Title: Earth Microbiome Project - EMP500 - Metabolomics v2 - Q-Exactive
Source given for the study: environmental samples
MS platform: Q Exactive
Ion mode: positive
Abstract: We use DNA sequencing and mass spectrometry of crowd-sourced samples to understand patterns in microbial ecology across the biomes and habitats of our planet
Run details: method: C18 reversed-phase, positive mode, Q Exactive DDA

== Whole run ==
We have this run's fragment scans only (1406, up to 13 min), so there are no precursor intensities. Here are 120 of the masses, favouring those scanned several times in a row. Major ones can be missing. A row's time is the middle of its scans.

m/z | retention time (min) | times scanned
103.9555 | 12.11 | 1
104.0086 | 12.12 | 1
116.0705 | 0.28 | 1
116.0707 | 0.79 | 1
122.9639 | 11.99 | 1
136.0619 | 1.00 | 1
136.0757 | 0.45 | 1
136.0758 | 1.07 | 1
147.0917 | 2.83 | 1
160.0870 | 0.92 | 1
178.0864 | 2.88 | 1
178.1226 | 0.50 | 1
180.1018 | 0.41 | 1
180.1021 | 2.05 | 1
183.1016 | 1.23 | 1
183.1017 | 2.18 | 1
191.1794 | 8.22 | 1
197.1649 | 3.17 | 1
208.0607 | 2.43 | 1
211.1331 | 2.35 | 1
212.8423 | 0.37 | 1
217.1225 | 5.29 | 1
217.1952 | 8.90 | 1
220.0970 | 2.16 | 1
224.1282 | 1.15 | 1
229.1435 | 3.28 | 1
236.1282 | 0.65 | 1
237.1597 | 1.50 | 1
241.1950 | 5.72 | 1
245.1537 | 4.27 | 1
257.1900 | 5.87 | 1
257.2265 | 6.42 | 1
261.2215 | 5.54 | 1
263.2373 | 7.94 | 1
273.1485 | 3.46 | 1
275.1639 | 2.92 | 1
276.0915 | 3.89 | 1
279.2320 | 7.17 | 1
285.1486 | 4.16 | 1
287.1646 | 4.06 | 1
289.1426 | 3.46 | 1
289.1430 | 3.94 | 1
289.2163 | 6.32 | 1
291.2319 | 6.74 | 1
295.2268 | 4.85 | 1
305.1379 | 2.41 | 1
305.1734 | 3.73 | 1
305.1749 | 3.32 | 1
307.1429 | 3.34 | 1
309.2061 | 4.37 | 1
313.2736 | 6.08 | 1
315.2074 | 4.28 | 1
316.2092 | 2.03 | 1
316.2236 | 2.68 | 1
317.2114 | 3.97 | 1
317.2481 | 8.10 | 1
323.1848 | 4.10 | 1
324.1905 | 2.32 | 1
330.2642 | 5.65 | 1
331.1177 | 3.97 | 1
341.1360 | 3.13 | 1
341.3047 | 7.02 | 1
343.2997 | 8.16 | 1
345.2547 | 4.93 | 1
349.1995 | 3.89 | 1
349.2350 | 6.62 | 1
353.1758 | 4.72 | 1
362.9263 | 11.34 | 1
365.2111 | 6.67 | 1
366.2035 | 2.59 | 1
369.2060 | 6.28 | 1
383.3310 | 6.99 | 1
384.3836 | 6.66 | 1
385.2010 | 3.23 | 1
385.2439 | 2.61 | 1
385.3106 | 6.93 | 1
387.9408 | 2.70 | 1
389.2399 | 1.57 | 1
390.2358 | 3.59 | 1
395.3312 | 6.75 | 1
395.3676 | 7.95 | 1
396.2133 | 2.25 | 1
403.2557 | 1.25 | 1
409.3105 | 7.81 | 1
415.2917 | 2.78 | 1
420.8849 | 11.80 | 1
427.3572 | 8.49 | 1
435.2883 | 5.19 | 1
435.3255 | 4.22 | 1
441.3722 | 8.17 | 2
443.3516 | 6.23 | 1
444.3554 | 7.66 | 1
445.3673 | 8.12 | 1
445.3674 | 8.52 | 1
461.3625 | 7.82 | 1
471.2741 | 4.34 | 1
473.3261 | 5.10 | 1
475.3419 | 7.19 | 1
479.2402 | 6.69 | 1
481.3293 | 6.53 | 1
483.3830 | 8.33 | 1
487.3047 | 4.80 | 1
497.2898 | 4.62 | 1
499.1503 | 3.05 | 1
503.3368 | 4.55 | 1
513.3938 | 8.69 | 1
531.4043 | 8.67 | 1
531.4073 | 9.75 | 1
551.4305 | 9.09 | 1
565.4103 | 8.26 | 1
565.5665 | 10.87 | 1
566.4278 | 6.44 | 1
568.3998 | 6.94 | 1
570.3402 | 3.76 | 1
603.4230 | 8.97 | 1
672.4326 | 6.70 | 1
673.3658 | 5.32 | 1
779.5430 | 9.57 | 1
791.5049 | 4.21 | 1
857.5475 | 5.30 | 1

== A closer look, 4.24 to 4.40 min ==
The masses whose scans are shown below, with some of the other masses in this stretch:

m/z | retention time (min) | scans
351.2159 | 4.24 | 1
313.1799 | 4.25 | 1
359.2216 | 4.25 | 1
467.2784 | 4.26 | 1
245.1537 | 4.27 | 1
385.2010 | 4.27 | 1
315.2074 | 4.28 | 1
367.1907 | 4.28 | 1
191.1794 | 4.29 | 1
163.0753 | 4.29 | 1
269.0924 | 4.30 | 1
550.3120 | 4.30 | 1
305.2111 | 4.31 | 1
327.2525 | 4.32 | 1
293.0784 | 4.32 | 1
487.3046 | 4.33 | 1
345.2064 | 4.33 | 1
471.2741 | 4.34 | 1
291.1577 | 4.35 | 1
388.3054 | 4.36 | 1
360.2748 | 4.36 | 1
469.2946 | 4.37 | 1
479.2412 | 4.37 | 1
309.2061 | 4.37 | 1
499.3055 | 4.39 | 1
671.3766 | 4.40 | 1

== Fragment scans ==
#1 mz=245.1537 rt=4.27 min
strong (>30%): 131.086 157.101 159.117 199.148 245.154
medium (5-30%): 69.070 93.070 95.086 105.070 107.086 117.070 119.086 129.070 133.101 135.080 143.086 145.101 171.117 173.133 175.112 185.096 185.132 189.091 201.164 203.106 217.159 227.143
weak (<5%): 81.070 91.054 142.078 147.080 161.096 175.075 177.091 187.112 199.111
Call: Composition C16H21O2+; not identified further. Estimated probability 0.99.
Peaks: 69.070 = C5H9+; 81.070 = C6H9+; 93.070 = C7H9+; 95.086 = C7H11+; 105.070 = C8H9+; 107.086 = C8H11+; 117.070 = C9H9+; 119.086 = C9H11+; 129.070 = C10H9+; 131.086 = C10H11+; 135.080 = C9H11O+; 143.086 = C11H11+; 157.101 = C12H13+ loss of C4H8O2; 171.117 = C13H15+ loss of C3H6O2; 175.112 = C12H15O+ loss of C4H6O; 185.096 = C13H13O+ loss of C3H8O; 185.132 = C14H17+ loss of C2H4O2; 189.091 = C12H13O2+ loss of C4H8; 199.111 = C14H15O+ loss of C2H6O; 199.148 = C15H19+ loss of CH2O2; 201.164 = C15H21+ loss of CO2; 203.106 = C13H15O2+ loss of C3H6; 217.159 = C15H21O+ loss of CO; 227.143 = C16H19O+ loss of H2O; 245.154 = C16H21O2+ precursor

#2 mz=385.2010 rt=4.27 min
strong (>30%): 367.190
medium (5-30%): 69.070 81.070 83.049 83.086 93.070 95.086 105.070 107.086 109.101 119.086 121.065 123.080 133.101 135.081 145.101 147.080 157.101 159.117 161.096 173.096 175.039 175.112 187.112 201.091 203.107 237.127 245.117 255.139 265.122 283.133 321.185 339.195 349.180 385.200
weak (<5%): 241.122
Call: Composition C23H29O5+; not identified further. Estimated probability 0.99.
Peaks: 69.070 = C5H9+; 81.070 = C6H9+; 83.049 = C5H7O+; 83.086 = C6H11+; 93.070 = C7H9+; 95.086 = C7H11+; 105.070 = C8H9+; 107.086 = C8H11+; 109.101 = C8H13+; 119.086 = C9H11+; 121.065 = C8H9O+; 123.080 = C8H11O+; 135.081 = C9H11O+; 147.080 = C10H11O+; 157.101 = C12H13+; 161.096 = C11H13O+; 173.096 = C12H13O+; 175.039 = C10H7O3+; 175.112 = C12H15O+; 187.112 = C13H15O+; 201.091 = C13H13O2+; 203.107 = C13H15O2+; 237.127 = C17H17O+; 241.122 = C16H17O2+; 245.117 = C15H17O3+; 255.139 = C17H19O2+; 265.122 = C18H17O2+; 283.133 = C18H19O3+; 321.185 = C22H25O2+ loss of CH2O2 + H2O; 339.195 = C22H27O3+ loss of CH2O2; 349.180 = C23H25O3+ loss of 2 H2O; 367.190 = C23H27O4+ loss of H2O; 385.200 = C23H29O5+ precursor

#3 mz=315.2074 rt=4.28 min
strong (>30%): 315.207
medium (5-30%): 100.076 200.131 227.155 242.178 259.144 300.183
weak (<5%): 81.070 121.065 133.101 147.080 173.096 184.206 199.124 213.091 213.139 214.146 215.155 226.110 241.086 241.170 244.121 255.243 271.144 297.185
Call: Composition C19H27N2O2+; not identified further. Estimated probability 0.99.
Peaks: 100.076 = C5H10NO+; 200.131 = C13H16N2+•; 213.139 = C14H17N2+; 215.155 = C14H19N2+; 227.155 = C15H19N2+ loss of C4H8O2; 241.170 = C16H21N2+ loss of C3H6O2; 242.178 = C16H22N2+•; 244.121 = C14H16N2O2+•; 259.144 = C15H19N2O2+ loss of C4H8; 271.144 = C16H19N2O2+ loss of C3H8; 300.183 = C18H24N2O2+•; 315.207 = C19H27N2O2+ precursor

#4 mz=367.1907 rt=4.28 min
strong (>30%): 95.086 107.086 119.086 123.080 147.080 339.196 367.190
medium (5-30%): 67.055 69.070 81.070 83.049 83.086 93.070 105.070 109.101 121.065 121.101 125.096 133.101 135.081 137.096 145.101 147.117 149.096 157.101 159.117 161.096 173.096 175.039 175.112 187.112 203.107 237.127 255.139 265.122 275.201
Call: Ion formula probably C23H27O4+. Estimated probability 0.69.
Peaks: 67.055 = C5H7+; 69.070 = C5H9+; 81.070 = C6H9+; 83.049 = C5H7O+; 83.086 = C6H11+; 93.070 = C7H9+; 95.086 = C7H11+; 105.070 = C8H9+; 107.086 = C8H11+; 109.101 = C8H13+; 119.086 = C9H11+; 121.065 = C8H9O+; 123.080 = C8H11O+; 125.096 = C8H13O+; 135.081 = C9H11O+; 137.096 = C9H13O+; 147.080 = C10H11O+; 149.096 = C10H13O+; 157.101 = C12H13+; 161.096 = C11H13O+; 173.096 = C12H13O+; 175.039 = C10H7O3+; 175.112 = C12H15O+; 187.112 = C13H15O+; 203.107 = C13H15O2+; 237.127 = C17H17O+; 255.139 = C17H19O2+; 265.122 = C18H17O2+; 339.196 = C22H27O3+ loss of CO; 367.190 = C23H27O4+ precursor

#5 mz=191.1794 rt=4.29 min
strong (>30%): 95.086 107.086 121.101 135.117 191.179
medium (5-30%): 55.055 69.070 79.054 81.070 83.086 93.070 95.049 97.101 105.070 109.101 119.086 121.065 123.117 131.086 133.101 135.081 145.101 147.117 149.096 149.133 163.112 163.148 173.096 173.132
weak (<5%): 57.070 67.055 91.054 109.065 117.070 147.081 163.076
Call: Composition C14H23+; not identified further. Estimated probability 1.00.
Peaks: 55.055 = C4H7+; 57.070 = C4H9+; 67.055 = C5H7+; 69.070 = C5H9+; 79.054 = C6H7+; 81.070 = C6H9+; 83.086 = C6H11+; 91.054 = C7H7+; 93.070 = C7H9+ loss of C7H14; 95.086 = C7H11+ loss of C7H12; 97.101 = C7H13+ loss of C7H10; 105.070 = C8H9+ loss of C6H14; 107.086 = C8H11+ loss of C6H12; 109.101 = C8H13+ loss of C6H10; 119.086 = C9H11+ loss of C5H12; 149.133 = C11H17+ loss of C3H6; 163.148 = C12H19+ loss of C2H4; 191.179 = C14H23+ precursor

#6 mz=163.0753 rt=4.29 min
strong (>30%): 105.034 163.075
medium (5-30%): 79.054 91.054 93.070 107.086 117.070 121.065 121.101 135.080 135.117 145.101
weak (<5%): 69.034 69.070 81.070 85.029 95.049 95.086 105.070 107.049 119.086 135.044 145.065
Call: Composition C10H11O2+; not identified further. Estimated probability 1.00.
Peaks: 79.054 = C6H7+ loss of C4H4O2; 81.070 = C6H9+ loss of C4H2O2; 91.054 = C7H7+ loss of C3H4O2; 93.070 = C7H9+ loss of C3H2O2; 105.034 = C7H5O+ loss of C3H6O; 105.070 = C8H9+ loss of C2H2O2; 107.086 = C8H11+ loss of C2O2; 117.070 = C9H9+ loss of CH2O2; 119.086 = C9H11+ loss of CO2; 121.065 = C8H9O+ loss of C2H2O; 135.080 = C9H11O+ loss of CO; 145.065 = C10H9O+ loss of H2O; 163.075 = C10H11O2+ precursor

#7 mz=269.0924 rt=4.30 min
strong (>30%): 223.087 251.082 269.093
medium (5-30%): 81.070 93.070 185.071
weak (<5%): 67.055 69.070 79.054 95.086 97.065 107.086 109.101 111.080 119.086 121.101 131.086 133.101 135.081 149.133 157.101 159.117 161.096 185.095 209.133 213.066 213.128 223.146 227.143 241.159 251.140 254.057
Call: [M+H]+ of C15H12N2O3; best candidate, uncertain: 4-oxo-4-(9H-pyrido[3,4-b]indol-1-yl)butanoic acid, O=C(O)CCC(=O)c1nccc2c1[nH]c1ccccc12. Estimated probability 0.51.
Peaks: 67.055 = C5H7+; 93.070 = C7H9+; 185.071 = C11H9N2O+ loss of C4H4O2; 223.087 = C14H11N2O+ loss of CH2O2; 251.082 = C15H11N2O2+ loss of H2O; 269.093 = C15H13N2O3+ precursor
Chance of each structure for C15H12N2O3 [M+H]+: 4-oxo-4-(9H-pyrido[3,4-b]indol-1-yl)butanoic acid, O=C(O)CCC(=O)c1nccc2c1[nH]c1ccccc12, p=51%; other, p=49%

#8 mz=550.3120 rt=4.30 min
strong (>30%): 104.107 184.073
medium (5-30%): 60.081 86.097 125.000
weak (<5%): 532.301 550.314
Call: Composition C26H49NO9P+; not identified further. Estimated probability 0.93. Class: Glycerophospholipids.
Peaks: 60.081 = C3H10N+; 86.097 = C5H12N+; 104.107 = C5H14NO+; 125.000 = C2H6O4P+; 184.073 = C5H15NO4P+; 550.314 = C26H49NO9P+ precursor

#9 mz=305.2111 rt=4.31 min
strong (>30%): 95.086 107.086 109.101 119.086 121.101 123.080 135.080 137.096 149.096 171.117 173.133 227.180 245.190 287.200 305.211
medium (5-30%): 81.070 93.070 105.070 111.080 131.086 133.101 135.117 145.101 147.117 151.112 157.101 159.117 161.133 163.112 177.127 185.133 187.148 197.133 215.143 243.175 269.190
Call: Composition C19H29O3+; not identified further. Estimated probability 0.99.
Peaks: 81.070 = C6H9+; 93.070 = C7H9+; 95.086 = C7H11+; 105.070 = C8H9+; 107.086 = C8H11+; 109.101 = C8H13+; 111.080 = C7H11O+; 119.086 = C9H11+; 123.080 = C8H11O+; 131.086 = C10H11+; 135.080 = C9H11O+; 137.096 = C9H13O+; 149.096 = C10H13O+; 151.112 = C10H15O+; 157.101 = C12H13+; 163.112 = C11H15O+; 171.117 = C13H15+; 177.127 = C12H17O+; 185.133 = C14H17+; 187.148 = C14H19+; 215.143 = C15H19O+ loss of C4H10O2; 227.180 = C17H23+ loss of C2H6O3; 243.175 = C17H23O+ loss of C2H6O2; 245.190 = C17H25O+ loss of C2H4O2; 269.190 = C19H25O+ loss of 2 H2O; 287.200 = C19H27O2+ loss of H2O; 305.211 = C19H29O3+ precursor

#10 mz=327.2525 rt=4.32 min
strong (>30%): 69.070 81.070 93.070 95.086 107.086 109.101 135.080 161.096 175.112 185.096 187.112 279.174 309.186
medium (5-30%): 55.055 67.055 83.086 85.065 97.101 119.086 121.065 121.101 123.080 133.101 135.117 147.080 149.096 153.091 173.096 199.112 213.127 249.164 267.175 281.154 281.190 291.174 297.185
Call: Ion formula probably C19H35O4+. Estimated probability 0.53.
Peaks: 55.055 = C4H7+; 67.055 = C5H7+; 69.070 = C5H9+; 81.070 = C6H9+; 83.086 = C6H11+; 85.065 = C5H9O+; 93.070 = C7H9+; 95.086 = C7H11+; 97.101 = C7H13+; 107.086 = C8H11+; 109.101 = C8H13+; 119.086 = C9H11+; 121.065 = C8H9O+; 123.080 = C8H11O+; 135.080 = C9H11O+; 147.080 = C10H11O+; 149.096 = C10H13O+; 153.091 = C9H13O2+; 161.096 = C11H13O+; 173.096 = C12H13O+; 175.112 = C12H15O+

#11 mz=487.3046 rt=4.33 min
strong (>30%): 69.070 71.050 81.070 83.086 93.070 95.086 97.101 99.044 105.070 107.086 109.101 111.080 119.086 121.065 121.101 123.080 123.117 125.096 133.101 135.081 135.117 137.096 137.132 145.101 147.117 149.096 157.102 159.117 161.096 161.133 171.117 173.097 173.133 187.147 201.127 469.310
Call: Ion formula probably C29H43O6+. Estimated probability 0.74.
Peaks: 69.070 = C5H9+; 71.050 = C4H7O+; 81.070 = C6H9+; 83.086 = C6H11+; 93.070 = C7H9+; 95.086 = C7H11+; 97.101 = C7H13+; 99.044 = C5H7O2+; 105.070 = C8H9+; 107.086 = C8H11+; 109.101 = C8H13+; 111.080 = C7H11O+; 119.086 = C9H11+; 121.065 = C8H9O+; 123.080 = C8H11O+; 125.096 = C8H13O+; 135.081 = C9H11O+; 137.096 = C9H13O+; 137.132 = C10H17+; 149.096 = C10H13O+; 157.102 = C12H13+; 161.096 = C11H13O+; 171.117 = C13H15+; 173.097 = C12H13O+; 187.147 = C14H19+; 201.127 = C14H17O+

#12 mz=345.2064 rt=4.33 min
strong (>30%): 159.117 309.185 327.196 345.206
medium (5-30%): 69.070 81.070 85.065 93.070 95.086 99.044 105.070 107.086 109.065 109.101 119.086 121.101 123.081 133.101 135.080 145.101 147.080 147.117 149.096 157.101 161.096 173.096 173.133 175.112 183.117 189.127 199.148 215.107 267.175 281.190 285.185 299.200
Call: Composition C21H29O4+; not identified further. Estimated probability 0.99.
Peaks: 69.070 = C5H9+; 81.070 = C6H9+; 85.065 = C5H9O+; 93.070 = C7H9+; 95.086 = C7H11+; 99.044 = C5H7O2+; 105.070 = C8H9+; 107.086 = C8H11+; 109.065 = C7H9O+; 109.101 = C8H13+; 119.086 = C9H11+; 123.081 = C8H11O+; 135.080 = C9H11O+; 147.080 = C10H11O+; 149.096 = C10H13O+; 157.101 = C12H13+; 161.096 = C11H13O+; 173.096 = C12H13O+; 175.112 = C12H15O+; 183.117 = C14H15+; 189.127 = C13H17O+; 199.148 = C15H19+; 215.107 = C14H15O2+; 267.175 = C19H23O+ loss of C2H6O3; 281.190 = C20H25O+ loss of CH2O2 + H2O; 285.185 = C19H25O2+ loss of C2H4O2; 299.200 = C20H27O2+ loss of CH2O2; 309.185 = C21H25O2+ loss of 2 H2O; 327.196 = C21H27O3+ loss of H2O; 345.206 = C21H29O4+ precursor
Chance of each structure: 17,21-dihydroxy-5beta-pregnane-3,11,20-trione, CC12CCC(=O)CC1CCC1C2C(=O)CC2(C)C1CCC2(O)C(=O)CO as [M+H-H2O]+, p=6%; CC1=C2C(O)C(=O)OC3CC4C(C)(C)C(=O)C=CC4(C)C(CC1)C23C as [M+H]+, p=5%; other, p=89%

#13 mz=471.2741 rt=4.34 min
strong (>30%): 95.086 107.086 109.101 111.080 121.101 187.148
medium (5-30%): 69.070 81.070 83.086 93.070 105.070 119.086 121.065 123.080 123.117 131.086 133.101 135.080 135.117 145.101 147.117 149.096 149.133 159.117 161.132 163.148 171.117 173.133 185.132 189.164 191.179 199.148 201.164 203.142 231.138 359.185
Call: Ion formula probably C26H40NaO6+. Estimated probability 0.74.
Peaks: 69.070 = C5H9+; 81.070 = C6H9+; 83.086 = C6H11+; 93.070 = C7H9+; 95.086 = C7H11+; 105.070 = C8H9+; 107.086 = C8H11+; 109.101 = C8H13+; 111.080 = C7H11O+; 119.086 = C9H11+; 121.065 = C8H9O+; 123.080 = C8H11O+; 131.086 = C10H11+; 135.080 = C9H11O+; 149.096 = C10H13O+; 149.133 = C11H17+; 163.148 = C12H19+; 171.117 = C13H15+; 185.132 = C14H17+; 187.148 = C14H19+; 189.164 = C14H21+; 191.179 = C14H23+; 199.148 = C15H19+; 201.164 = C15H21+; 203.142 = C14H19O+; 231.138 = C15H19O2+; 359.185 = C21H27O5+

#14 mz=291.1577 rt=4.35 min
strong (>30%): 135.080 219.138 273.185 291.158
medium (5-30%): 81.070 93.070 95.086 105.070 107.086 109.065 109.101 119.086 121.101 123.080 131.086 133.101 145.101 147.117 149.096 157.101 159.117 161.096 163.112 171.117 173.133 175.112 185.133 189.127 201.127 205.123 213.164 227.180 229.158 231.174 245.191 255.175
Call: Ion formula probably C15H24NaO4+. A better scan would help confirm this. Estimated probability 0.73.
Peaks: 81.070 = C6H9+; 93.070 = C7H9+; 95.086 = C7H11+; 105.070 = C8H9+; 107.086 = C8H11+; 109.065 = C7H9O+; 109.101 = C8H13+; 119.086 = C9H11+; 123.080 = C8H11O+; 131.086 = C10H11+; 135.080 = C9H11O+; 149.096 = C10H13O+; 157.101 = C12H13+; 161.096 = C11H13O+; 163.112 = C11H15O+; 171.117 = C13H15+; 175.112 = C12H15O+; 185.133 = C14H17+; 189.127 = C13H17O+; 201.127 = C14H17O+; 205.123 = C13H17O2+; 219.138 = C14H19O2+; 291.158 = C15H24NaO4+ precursor

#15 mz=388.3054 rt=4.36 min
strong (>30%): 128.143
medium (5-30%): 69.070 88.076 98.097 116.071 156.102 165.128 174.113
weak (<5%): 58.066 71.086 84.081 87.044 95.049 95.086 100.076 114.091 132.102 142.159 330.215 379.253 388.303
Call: Tentatively the lipid CAR 14:0;O (C21H41NO5, [M+H]+). A better scan would help confirm this. Estimated probability 0.64.
Peaks: 69.070 = C5H9+; 88.076 = C4H10NO+; 98.097 = C6H12N+; 116.071 = C5H10NO2+; 128.143 = C8H18N+; 132.102 = C6H14NO2+; 156.102 = C8H14NO2+; 165.128 = C11H17O+; 174.113 = C8H16NO3+; 388.303 = C21H42NO5+ precursor

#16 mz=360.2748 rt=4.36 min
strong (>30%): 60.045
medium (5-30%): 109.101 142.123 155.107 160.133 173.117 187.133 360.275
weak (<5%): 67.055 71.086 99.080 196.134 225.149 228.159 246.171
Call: C19H38NO5+; most likely C19H37NO5 as [M+H]+. No structure assigned. Estimated probability 0.86.
Peaks: 60.045 = C2H6NO+; 109.101 = C8H13+; 142.123 = C8H16NO+; 155.107 = C9H15O2+; 160.133 = C8H18NO2+; 187.133 = C10H19O3+; 360.275 = C19H38NO5+ precursor

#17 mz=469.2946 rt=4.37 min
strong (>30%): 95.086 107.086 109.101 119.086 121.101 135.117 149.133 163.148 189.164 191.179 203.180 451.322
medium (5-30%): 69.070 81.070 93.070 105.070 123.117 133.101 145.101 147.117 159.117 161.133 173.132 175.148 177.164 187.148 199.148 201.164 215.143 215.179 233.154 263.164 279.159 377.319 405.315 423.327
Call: Formula candidates: C29H41O5+ 0.73. Under C29H41O5+: peaks explained: 279.159 C16H23O4+, 263.164 C16H23O3+, 233.154 C15H21O2+, 215.179 C16H23+, 215.143 C15H19O+, 203.180 C15H23+, 201.164 C15H21+, 199.148 C15H19+, 191.179 C14H23+, 189.164 C14H21+, 187.148 C14H19+, 177.164 C13H21+, 175.148 C13H19+, 163.148 C12H19+, 149.133 C11H17+, 119.086 C9H11+, 109.101 C8H13+, 107.086 C8H11+, 105.070 C8H9+, 95.086 C7H11+, 93.070 C7H9+, 81.070 C6H9+, 69.070 C5H9+.

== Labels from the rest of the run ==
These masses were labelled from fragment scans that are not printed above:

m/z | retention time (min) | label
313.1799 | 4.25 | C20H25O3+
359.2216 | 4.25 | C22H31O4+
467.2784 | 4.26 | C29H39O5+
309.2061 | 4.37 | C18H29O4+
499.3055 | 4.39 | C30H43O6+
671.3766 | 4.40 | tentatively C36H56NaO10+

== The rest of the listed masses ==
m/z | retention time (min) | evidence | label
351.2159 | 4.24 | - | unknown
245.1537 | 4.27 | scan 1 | C16H21O2+
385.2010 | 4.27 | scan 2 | C23H29O5+
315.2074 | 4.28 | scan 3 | C19H27N2O2+
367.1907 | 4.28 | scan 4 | tentatively C23H27O4+
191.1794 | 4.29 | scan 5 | C14H23+
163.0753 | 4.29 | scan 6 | C10H11O2+
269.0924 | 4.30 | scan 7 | tentatively 4-oxo-4-(9H-pyrido[3,4-b]indol-1-yl)butanoic acid, C15H12N2O3 [M+H]+
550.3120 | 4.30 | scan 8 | C26H49NO9P+
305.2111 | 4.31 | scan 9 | C19H29O3+
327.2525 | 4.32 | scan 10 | tentatively C19H35O4+
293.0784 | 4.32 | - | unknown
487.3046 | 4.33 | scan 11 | tentatively C29H43O6+
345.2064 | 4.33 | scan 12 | C21H29O4+
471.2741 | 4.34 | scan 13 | tentatively C26H40NaO6+
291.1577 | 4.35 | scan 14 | tentatively C15H24NaO4+
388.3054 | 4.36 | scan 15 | tentatively CAR 14:0;O, C21H41NO5 [M+H]+
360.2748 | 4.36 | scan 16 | probably C19H37NO5 [M+H]+
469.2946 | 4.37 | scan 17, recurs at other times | unknown (perhaps background, or a peak's tail)
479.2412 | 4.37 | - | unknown